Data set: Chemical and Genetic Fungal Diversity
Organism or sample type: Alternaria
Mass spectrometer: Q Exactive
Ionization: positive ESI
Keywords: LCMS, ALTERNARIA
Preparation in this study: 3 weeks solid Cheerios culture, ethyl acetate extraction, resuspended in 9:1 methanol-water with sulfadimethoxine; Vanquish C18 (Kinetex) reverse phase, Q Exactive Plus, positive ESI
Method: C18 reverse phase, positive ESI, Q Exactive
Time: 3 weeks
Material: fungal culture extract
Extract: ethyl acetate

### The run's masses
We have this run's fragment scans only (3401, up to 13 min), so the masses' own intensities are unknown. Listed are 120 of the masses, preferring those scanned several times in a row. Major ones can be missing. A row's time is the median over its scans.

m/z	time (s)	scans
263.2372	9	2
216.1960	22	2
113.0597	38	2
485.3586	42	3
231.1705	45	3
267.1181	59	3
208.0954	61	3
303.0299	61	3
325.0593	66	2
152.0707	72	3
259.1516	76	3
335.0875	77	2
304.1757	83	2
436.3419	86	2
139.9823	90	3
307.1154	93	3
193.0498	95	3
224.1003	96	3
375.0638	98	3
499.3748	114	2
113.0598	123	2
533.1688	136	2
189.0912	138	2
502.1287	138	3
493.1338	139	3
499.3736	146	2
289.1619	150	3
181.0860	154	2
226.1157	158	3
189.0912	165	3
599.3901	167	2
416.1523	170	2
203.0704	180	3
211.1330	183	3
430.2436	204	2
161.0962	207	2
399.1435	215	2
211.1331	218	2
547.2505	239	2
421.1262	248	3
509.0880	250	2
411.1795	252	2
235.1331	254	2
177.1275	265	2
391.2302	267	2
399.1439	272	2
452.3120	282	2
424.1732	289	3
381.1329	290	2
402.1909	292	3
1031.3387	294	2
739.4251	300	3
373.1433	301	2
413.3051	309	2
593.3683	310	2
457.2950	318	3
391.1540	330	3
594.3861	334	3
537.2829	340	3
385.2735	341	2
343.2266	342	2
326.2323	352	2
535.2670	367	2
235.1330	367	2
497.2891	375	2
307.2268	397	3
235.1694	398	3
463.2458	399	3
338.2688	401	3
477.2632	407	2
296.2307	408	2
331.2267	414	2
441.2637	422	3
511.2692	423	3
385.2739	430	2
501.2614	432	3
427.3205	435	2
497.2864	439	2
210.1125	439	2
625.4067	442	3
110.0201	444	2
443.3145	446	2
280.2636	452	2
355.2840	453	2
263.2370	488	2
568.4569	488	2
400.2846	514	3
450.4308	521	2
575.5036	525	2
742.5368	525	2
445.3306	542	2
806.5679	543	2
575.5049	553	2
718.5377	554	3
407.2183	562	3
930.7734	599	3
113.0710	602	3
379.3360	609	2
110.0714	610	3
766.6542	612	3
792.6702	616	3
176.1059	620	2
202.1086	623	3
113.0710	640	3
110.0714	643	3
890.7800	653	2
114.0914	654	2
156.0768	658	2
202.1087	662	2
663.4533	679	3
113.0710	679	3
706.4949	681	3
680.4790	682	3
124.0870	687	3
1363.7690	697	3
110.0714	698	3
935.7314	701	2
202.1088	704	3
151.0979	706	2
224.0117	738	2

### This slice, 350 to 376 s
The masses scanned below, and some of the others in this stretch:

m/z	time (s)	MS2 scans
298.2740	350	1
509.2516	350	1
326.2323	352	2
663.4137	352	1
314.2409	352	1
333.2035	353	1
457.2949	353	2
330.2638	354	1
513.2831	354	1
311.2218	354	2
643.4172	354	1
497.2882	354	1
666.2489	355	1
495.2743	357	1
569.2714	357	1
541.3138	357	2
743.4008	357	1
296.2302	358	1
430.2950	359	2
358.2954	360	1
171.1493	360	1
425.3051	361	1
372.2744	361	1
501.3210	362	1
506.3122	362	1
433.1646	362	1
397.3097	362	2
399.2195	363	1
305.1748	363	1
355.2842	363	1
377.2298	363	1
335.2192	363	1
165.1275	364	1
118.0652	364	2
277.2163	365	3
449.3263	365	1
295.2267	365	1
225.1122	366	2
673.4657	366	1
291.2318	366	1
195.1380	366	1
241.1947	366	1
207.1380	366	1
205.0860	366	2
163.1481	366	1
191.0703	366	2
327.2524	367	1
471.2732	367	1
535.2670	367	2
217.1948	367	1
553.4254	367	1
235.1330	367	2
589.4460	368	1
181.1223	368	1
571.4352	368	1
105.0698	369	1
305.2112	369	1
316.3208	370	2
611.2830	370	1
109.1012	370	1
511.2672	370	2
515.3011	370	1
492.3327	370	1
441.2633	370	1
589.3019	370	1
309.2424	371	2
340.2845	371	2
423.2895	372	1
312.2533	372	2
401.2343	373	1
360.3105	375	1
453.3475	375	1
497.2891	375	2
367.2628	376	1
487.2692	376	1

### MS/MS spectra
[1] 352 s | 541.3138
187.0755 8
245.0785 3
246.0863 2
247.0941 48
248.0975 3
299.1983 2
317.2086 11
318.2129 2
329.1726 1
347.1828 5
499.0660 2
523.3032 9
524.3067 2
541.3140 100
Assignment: Precursor loses H2O to 523.3032. Assigned ions: 523.3032 C30H44NaO6+, 317.2086 C18H30NaO3+, 247.0941 C12H16NaO4+, 187.0755 C12H11O2+. Tentative composition C30H46NaO7+. Confidence 0.51.

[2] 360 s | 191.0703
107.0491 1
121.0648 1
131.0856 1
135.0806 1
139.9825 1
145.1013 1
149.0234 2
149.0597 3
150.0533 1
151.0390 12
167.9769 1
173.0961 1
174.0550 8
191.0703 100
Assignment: Precursor loses C2H2O to 149.0597, C3H6 to 149.0234. Tentative composition C11H11O3+. Possibly formed in the source. Confidence 0.85.

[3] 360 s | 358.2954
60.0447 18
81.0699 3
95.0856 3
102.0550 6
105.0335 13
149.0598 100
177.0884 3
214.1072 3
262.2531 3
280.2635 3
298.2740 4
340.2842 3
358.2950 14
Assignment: Fragments: 149.0598 C9H9O2+, 105.0335 C7H5O+, 60.0447 C2H6NO+. Tentative composition C20H40NO4+. Confidence 0.90.

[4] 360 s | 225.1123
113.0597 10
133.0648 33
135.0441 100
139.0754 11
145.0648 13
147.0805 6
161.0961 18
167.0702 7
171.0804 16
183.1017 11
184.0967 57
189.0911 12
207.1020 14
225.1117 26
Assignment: Assigned ions: 207.1020 C12H15O3+, 171.0804 C12H11O+, 161.0961 C11H13O+, 145.0648 C10H9O+, 135.0441 C8H7O2+, 133.0648 C9H9O+. Ion C12H17O4+, likely [M+H]+ of C12H16O4; structure open. Confidence 0.95.

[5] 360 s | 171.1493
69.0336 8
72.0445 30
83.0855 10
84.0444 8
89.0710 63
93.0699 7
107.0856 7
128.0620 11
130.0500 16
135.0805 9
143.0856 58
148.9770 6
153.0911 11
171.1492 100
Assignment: Ion C9H19N2O+, likely [M+H]+ of C9H18N2O; structure open. Confidence 0.90.
Candidates for C9H18N2O [M+H]+, with the chance of each:
  3-Cyclohexyl-1,1-dimethylurea, CN(C)C(=O)NC1CCCCC1, p=0.14
  not listed, p=0.86

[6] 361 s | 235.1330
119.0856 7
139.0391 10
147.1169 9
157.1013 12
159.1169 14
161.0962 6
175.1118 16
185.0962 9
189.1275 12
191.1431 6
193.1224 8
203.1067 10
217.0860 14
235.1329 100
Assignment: Precursor loses CH4O to 203.1067, C2H2O to 193.1224, CH2O2 to 189.1275, C2H4O2 to 175.1118. Ion C14H19O3+, likely [M+H]+ of C14H18O3; structure open. Confidence 0.90.
Candidates for C14H18O3 [M+H]+, with the chance of each:
  Phomenin B, CC=C(C)C=C(C)c1cc(OC)c(C)c(=O)o1, p=0.28
  CC=C(C)C=C(C)c1oc(=O)cc(OC)c1C, p=0.14
  CCC=C(C)C=Cc1cc(OC)c(C)c(=O)o1, p=0.04
  not listed, p=0.54

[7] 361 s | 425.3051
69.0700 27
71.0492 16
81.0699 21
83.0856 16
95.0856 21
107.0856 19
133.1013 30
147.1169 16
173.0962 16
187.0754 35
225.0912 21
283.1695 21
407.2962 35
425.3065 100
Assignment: Assigned product ions: 187.0754 C12H11O2+, 133.1013 C10H13+, 95.0856 C7H11+, 69.0700 C5H9+. Composition C28H41O3+; not identified further. Confidence 0.98.

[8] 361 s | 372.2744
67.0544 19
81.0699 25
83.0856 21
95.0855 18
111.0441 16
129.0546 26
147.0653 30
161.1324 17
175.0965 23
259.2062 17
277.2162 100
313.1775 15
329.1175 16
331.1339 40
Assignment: Fragments: 277.2162 C18H29O2+, 147.0653 C6H11O4+, 129.0546 C6H9O3+, 81.0699 C6H9+. Ion C20H38NO5+, likely [M+NH4]+ of C20H34O5; structure open. Confidence 0.94.

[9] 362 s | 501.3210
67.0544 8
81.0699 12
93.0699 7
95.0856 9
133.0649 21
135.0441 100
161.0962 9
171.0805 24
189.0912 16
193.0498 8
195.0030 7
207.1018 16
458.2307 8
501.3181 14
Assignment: Composition C30H45O6+; not identified further. Confidence 0.95.

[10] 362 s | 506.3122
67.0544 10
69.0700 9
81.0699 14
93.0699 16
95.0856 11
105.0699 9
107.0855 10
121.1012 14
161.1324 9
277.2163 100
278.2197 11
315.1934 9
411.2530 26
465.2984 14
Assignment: Tentative composition C28H44NO7+. A better scan would help confirm this. Confidence 0.81.

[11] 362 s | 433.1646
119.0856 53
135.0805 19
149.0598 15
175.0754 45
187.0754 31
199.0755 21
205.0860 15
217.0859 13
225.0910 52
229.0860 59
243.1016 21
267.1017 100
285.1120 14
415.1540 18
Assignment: Fragment formulas: 267.1017 C17H15O3+, 229.0860 C14H13O3+, 225.0910 C15H13O2+, 187.0754 C12H11O2+, 175.0754 C11H11O2+, 119.0856 C9H11+. Composition C26H25O6+; not identified further. Confidence 0.96.

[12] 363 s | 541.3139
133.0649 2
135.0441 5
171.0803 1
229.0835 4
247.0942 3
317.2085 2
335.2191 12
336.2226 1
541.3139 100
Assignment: Tentative composition C30H46NaO7+. Confidence 0.68.

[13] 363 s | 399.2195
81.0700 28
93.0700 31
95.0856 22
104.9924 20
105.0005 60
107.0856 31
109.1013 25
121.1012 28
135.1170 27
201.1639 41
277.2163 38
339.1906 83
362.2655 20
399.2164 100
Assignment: Low-mass fragments fit 135.1170 C10H15+, 121.1012 C9H13+, 107.0856 C8H11+, 93.0700 C7H9+, 81.0700 C6H9+. Formula: undetermined. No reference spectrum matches.

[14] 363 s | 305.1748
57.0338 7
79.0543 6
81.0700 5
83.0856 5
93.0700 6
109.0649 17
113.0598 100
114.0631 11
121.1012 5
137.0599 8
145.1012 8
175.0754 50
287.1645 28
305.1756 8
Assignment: Peaks explained: 287.1645 C18H23O3+, 175.0754 C11H11O2+, 113.0598 C6H9O2+, 109.0649 C7H9O+. Tentative composition C18H25O4+. Confidence 0.52.

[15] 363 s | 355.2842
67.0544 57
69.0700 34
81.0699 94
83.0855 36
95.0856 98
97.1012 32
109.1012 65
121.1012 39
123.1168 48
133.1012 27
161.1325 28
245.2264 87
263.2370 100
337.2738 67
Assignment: Assigned ions: 263.2370 C18H31O+, 245.2264 C18H29+, 95.0856 C7H11+, 81.0699 C6H9+. Composition C21H39O4+; not identified further. Confidence 1.00.

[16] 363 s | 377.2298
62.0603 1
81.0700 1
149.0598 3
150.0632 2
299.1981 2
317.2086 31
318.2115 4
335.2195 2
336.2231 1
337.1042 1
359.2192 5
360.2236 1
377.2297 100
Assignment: Comes out with scan 8, and the two masses fit one molecule, C20H34O5, as [M+NH4]+ there and [M+Na]+ here. The ion is then C20H34NaO5+.
Candidates for C20H34O5 [M+Na]+, with the chance of each:
  1-O-acetyl hygrophorone E12, CCCCCCCCCCCCC(=O)C1(O)C(O)C=CC1OC(C)=O, p=0.13
  not listed, p=0.87

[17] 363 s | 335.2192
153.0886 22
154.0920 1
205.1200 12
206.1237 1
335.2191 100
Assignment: Ion C18H32NaO4+, likely [M+Na]+ of C18H32O4; structure open. Confidence 0.96.
Candidates for C18H32O4 [M+Na]+, with the chance of each:
  11-heptanoyloxyundec-9-enoic acid, CCCCCCC(=O)OCC=CCCCCCCCC(=O)O, p=0.13
  CCCCCCC(=O)OOC(=O)C1CC(C)CCC1C(C)C, p=0.04
  Peniciginseng B, CCCCCC(O)C1CC=CC(CCCCCCC(=O)O)O1, p=0.03
  not listed, p=0.80

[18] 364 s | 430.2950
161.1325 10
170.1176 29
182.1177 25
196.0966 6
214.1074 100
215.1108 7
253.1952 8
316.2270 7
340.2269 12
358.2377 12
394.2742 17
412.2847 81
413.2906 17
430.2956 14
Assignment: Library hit: CCC(C)c1c(O)c(C(=O)C2C3C(C)CC(C)CC3C=CC2C2(C)OC2C)c(O)n1C; C26H39NO4; [M+H]+.

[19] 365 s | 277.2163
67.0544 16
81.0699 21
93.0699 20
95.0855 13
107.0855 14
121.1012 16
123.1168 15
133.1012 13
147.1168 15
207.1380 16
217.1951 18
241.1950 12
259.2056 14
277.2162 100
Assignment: Assigned product ions: 217.1951 C16H25+, 121.1012 C9H13+, 93.0699 C7H9+, 81.0699 C6H9+. Composition C18H29O2+; not identified further. Confidence 1.00. Likely class: Fatty Acyls.

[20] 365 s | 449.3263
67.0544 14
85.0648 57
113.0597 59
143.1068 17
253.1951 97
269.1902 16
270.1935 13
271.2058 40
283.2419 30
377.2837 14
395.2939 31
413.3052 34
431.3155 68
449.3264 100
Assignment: Precursor loses H2O to 431.3155, 2 H2O to 413.3052, 3 H2O to 395.2939. Tentative composition C27H45O5+. Confidence 0.59.

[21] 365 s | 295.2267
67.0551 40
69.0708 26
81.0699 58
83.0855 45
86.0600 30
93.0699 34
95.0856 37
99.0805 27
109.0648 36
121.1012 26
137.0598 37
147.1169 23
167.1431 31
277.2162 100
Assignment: Precursor loses H2O to 277.2162. Assigned product ions: 277.2162 C18H29O2+, 83.0855 C6H11+, 81.0699 C6H9+, 67.0551 C5H7+. A weak lead: FA 18:3;O, C18H30O3, [M+H]+. Confidence 0.53.

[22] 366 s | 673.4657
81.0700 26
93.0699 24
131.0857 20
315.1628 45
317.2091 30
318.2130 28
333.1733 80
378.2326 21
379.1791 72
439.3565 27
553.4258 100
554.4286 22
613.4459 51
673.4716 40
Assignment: Precursor loses C2H4O2 to 613.4459. Tentative composition C38H66NaO8+. Confidence 0.57.

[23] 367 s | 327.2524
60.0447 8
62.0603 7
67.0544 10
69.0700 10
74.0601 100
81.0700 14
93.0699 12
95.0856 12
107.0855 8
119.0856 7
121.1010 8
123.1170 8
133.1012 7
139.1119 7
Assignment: Ion C19H35O4+, likely [M+H]+ of C19H34O4; structure open. Much of the strong signal is not assigned to this ion.

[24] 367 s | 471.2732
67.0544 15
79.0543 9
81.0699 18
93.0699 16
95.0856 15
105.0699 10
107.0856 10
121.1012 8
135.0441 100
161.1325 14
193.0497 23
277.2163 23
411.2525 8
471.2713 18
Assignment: Tentative composition C28H39O6+. A better scan would help confirm this. Confidence 0.83.

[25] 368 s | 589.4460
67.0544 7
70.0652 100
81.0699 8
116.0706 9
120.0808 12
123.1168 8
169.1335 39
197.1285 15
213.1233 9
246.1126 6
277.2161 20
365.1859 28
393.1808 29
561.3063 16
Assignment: Low-mass fragments fit 169.1335 C9H17N2O+, 123.1168 C9H15+, 120.0808 C8H10N+, 116.0706 C5H10NO2+, 70.0652 C4H8N+. Formula: undetermined. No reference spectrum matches.

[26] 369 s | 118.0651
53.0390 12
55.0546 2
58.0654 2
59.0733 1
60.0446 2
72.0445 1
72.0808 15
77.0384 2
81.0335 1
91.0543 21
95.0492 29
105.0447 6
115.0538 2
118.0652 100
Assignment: Precursor loses HCN to 91.0543. Tentative composition C8H8N+.

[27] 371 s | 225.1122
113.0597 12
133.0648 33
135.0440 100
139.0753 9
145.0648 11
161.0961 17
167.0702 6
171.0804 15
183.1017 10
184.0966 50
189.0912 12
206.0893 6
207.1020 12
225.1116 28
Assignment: Ion C12H17O4+, likely [M+H]+ of C12H16O4; structure open. Confidence 0.95.

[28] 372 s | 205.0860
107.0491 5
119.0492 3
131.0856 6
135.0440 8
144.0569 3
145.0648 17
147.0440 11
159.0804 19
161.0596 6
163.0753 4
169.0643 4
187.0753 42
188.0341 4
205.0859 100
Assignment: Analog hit: 8-hydroxy-3-(4-oxopentyl)-3,4-dihydroisochromen-1-one | CC(=O)CCCC1Cc2cccc(O)c2C(=O)O1 | [M+H-H2O]+ | delta -26.0157 | -C2H2. 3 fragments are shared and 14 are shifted. Ion formula C12H13O3+. The formula is firmer than the structure.

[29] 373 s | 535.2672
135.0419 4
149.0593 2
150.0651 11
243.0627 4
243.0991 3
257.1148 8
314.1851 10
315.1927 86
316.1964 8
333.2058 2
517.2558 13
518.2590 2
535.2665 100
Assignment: Precursor loses H2O to 517.2558. Formula: undetermined. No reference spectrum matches.

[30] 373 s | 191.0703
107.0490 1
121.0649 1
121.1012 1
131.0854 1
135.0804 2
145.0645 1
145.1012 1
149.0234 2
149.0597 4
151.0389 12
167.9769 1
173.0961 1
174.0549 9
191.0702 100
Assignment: Precursor loses C2H2O to 149.0597, C3H6 to 149.0234. Peaks explained: 151.0389 C8H7O3+, 149.0597 C9H9O2+. Tentative composition C11H11O3+. Possibly formed in the source. Confidence 0.66.

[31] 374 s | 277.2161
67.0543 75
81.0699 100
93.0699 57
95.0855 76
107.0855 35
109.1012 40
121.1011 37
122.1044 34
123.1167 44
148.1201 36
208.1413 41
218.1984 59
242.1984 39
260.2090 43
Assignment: Composition C18H29O2+; not identified further. Confidence 1.00.

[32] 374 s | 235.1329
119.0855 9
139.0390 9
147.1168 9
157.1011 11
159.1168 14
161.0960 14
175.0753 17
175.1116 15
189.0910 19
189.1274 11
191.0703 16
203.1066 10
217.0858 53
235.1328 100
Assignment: Precursor loses CH4O to 203.1066, CH2O2 to 189.1274, C2H6O to 189.0910, C2H4O2 to 175.1116. Peaks explained: 189.0910 C12H13O2+, 175.0753 C11H11O2+. Composition C14H19O3+; not identified further. Confidence 0.99.
Candidates for C14H18O3 [M+H]+, with the chance of each:
  Phomenin B, CC=C(C)C=C(C)c1cc(OC)c(C)c(=O)o1, p=0.11
  CC=C(C)C=C(C)c1oc(=O)cc(OC)c1C, p=0.07
  not listed, p=0.82

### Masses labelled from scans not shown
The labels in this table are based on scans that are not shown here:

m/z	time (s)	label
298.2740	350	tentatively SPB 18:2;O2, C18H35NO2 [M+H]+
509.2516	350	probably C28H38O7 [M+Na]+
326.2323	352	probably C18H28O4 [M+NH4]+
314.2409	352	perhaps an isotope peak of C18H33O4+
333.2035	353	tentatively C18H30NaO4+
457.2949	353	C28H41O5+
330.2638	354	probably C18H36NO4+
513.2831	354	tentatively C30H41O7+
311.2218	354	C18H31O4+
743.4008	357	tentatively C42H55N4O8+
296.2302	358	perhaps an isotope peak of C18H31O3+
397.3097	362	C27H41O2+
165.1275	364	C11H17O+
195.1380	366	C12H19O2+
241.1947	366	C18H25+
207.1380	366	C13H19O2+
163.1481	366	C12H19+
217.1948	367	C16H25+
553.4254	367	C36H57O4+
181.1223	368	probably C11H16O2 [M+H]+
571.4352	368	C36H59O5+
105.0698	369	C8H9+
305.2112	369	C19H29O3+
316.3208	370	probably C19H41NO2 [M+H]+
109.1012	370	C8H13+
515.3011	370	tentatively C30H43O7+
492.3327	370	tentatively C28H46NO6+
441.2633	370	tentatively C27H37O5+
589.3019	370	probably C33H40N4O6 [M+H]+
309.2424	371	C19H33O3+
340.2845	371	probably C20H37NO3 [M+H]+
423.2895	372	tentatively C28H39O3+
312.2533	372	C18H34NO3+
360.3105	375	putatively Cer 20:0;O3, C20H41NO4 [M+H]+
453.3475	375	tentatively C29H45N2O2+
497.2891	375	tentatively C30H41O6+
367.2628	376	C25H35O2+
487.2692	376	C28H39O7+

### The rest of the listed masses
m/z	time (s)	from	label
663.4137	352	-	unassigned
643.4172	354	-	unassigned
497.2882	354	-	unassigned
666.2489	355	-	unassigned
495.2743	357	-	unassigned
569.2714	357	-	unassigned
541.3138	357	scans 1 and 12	tentatively C30H46NaO7+
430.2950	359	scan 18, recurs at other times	putatively CCC(C)c1c(O)c(C(=O)C2C3C(C)CC(C)CC3C=CC2C2(C)OC2C)c(O)n1C, C26H39NO4 [M+H]+ (perhaps background, or a peak's tail)
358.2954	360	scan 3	tentatively C20H40NO4+
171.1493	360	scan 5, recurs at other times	probably C9H18N2O [M+H]+ (perhaps background, or a peak's tail)
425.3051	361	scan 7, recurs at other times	C28H41O3+ (perhaps background, or a peak's tail)
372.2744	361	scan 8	probably C20H34O5 [M+NH4]+
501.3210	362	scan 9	C30H45O6+
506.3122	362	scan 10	tentatively C28H44NO7+
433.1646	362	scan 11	C26H25O6+
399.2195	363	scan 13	unassigned
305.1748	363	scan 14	tentatively C18H25O4+
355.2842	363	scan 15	C21H39O4+
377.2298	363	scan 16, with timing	probably [M+Na]+ of the molecule that gives 372.2744 (C20H34O5)
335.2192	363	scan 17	probably C18H32O4 [M+Na]+
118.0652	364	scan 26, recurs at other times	tentatively C8H8N+ (perhaps background, or a peak's tail)
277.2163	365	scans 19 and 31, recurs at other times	C18H29O2+ (perhaps background, or a peak's tail)
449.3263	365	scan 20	tentatively C27H45O5+
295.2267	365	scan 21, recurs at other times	tentatively FA 18:3;O, C18H30O3 [M+H]+ (perhaps background, or a peak's tail)
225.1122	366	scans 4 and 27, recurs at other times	probably C12H16O4 [M+H]+ (perhaps background, or a peak's tail)
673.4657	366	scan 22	tentatively C38H66NaO8+
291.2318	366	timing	probably [M+H-2H2O]+ of the molecule that gives 327.2524 (C19H34O4)
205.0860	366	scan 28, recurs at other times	C12H13O3+ (perhaps background, or a peak's tail)
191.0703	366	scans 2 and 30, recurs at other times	tentatively C11H11O3+ (perhaps background, or a peak's tail)
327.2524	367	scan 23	probably C19H34O4 [M+H]+ (the spectrum may be mixed)
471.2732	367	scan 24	tentatively C28H39O6+
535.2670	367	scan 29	unassigned
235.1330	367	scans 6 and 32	probably C14H18O3 [M+H]+
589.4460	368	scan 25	unassigned
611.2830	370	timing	probably [M+Na]+ of the molecule that gives 589.3019 (C33H40N4O6)
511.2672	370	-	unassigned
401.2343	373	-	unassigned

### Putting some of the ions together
- At 361 s, 2 masses probably come from one molecule, C20H34O5: 372.2744 [M+NH4]+ and 377.2298 [M+Na]+.
- At 367 s, 2 masses probably come from one molecule, C19H34O4: 327.2524 [M+H]+ and 291.2318 [M+H-2H2O]+.
- At 370 s, 2 masses probably come from one molecule, C33H40N4O6: 589.3019 [M+H]+ and 611.2830 [M+Na]+.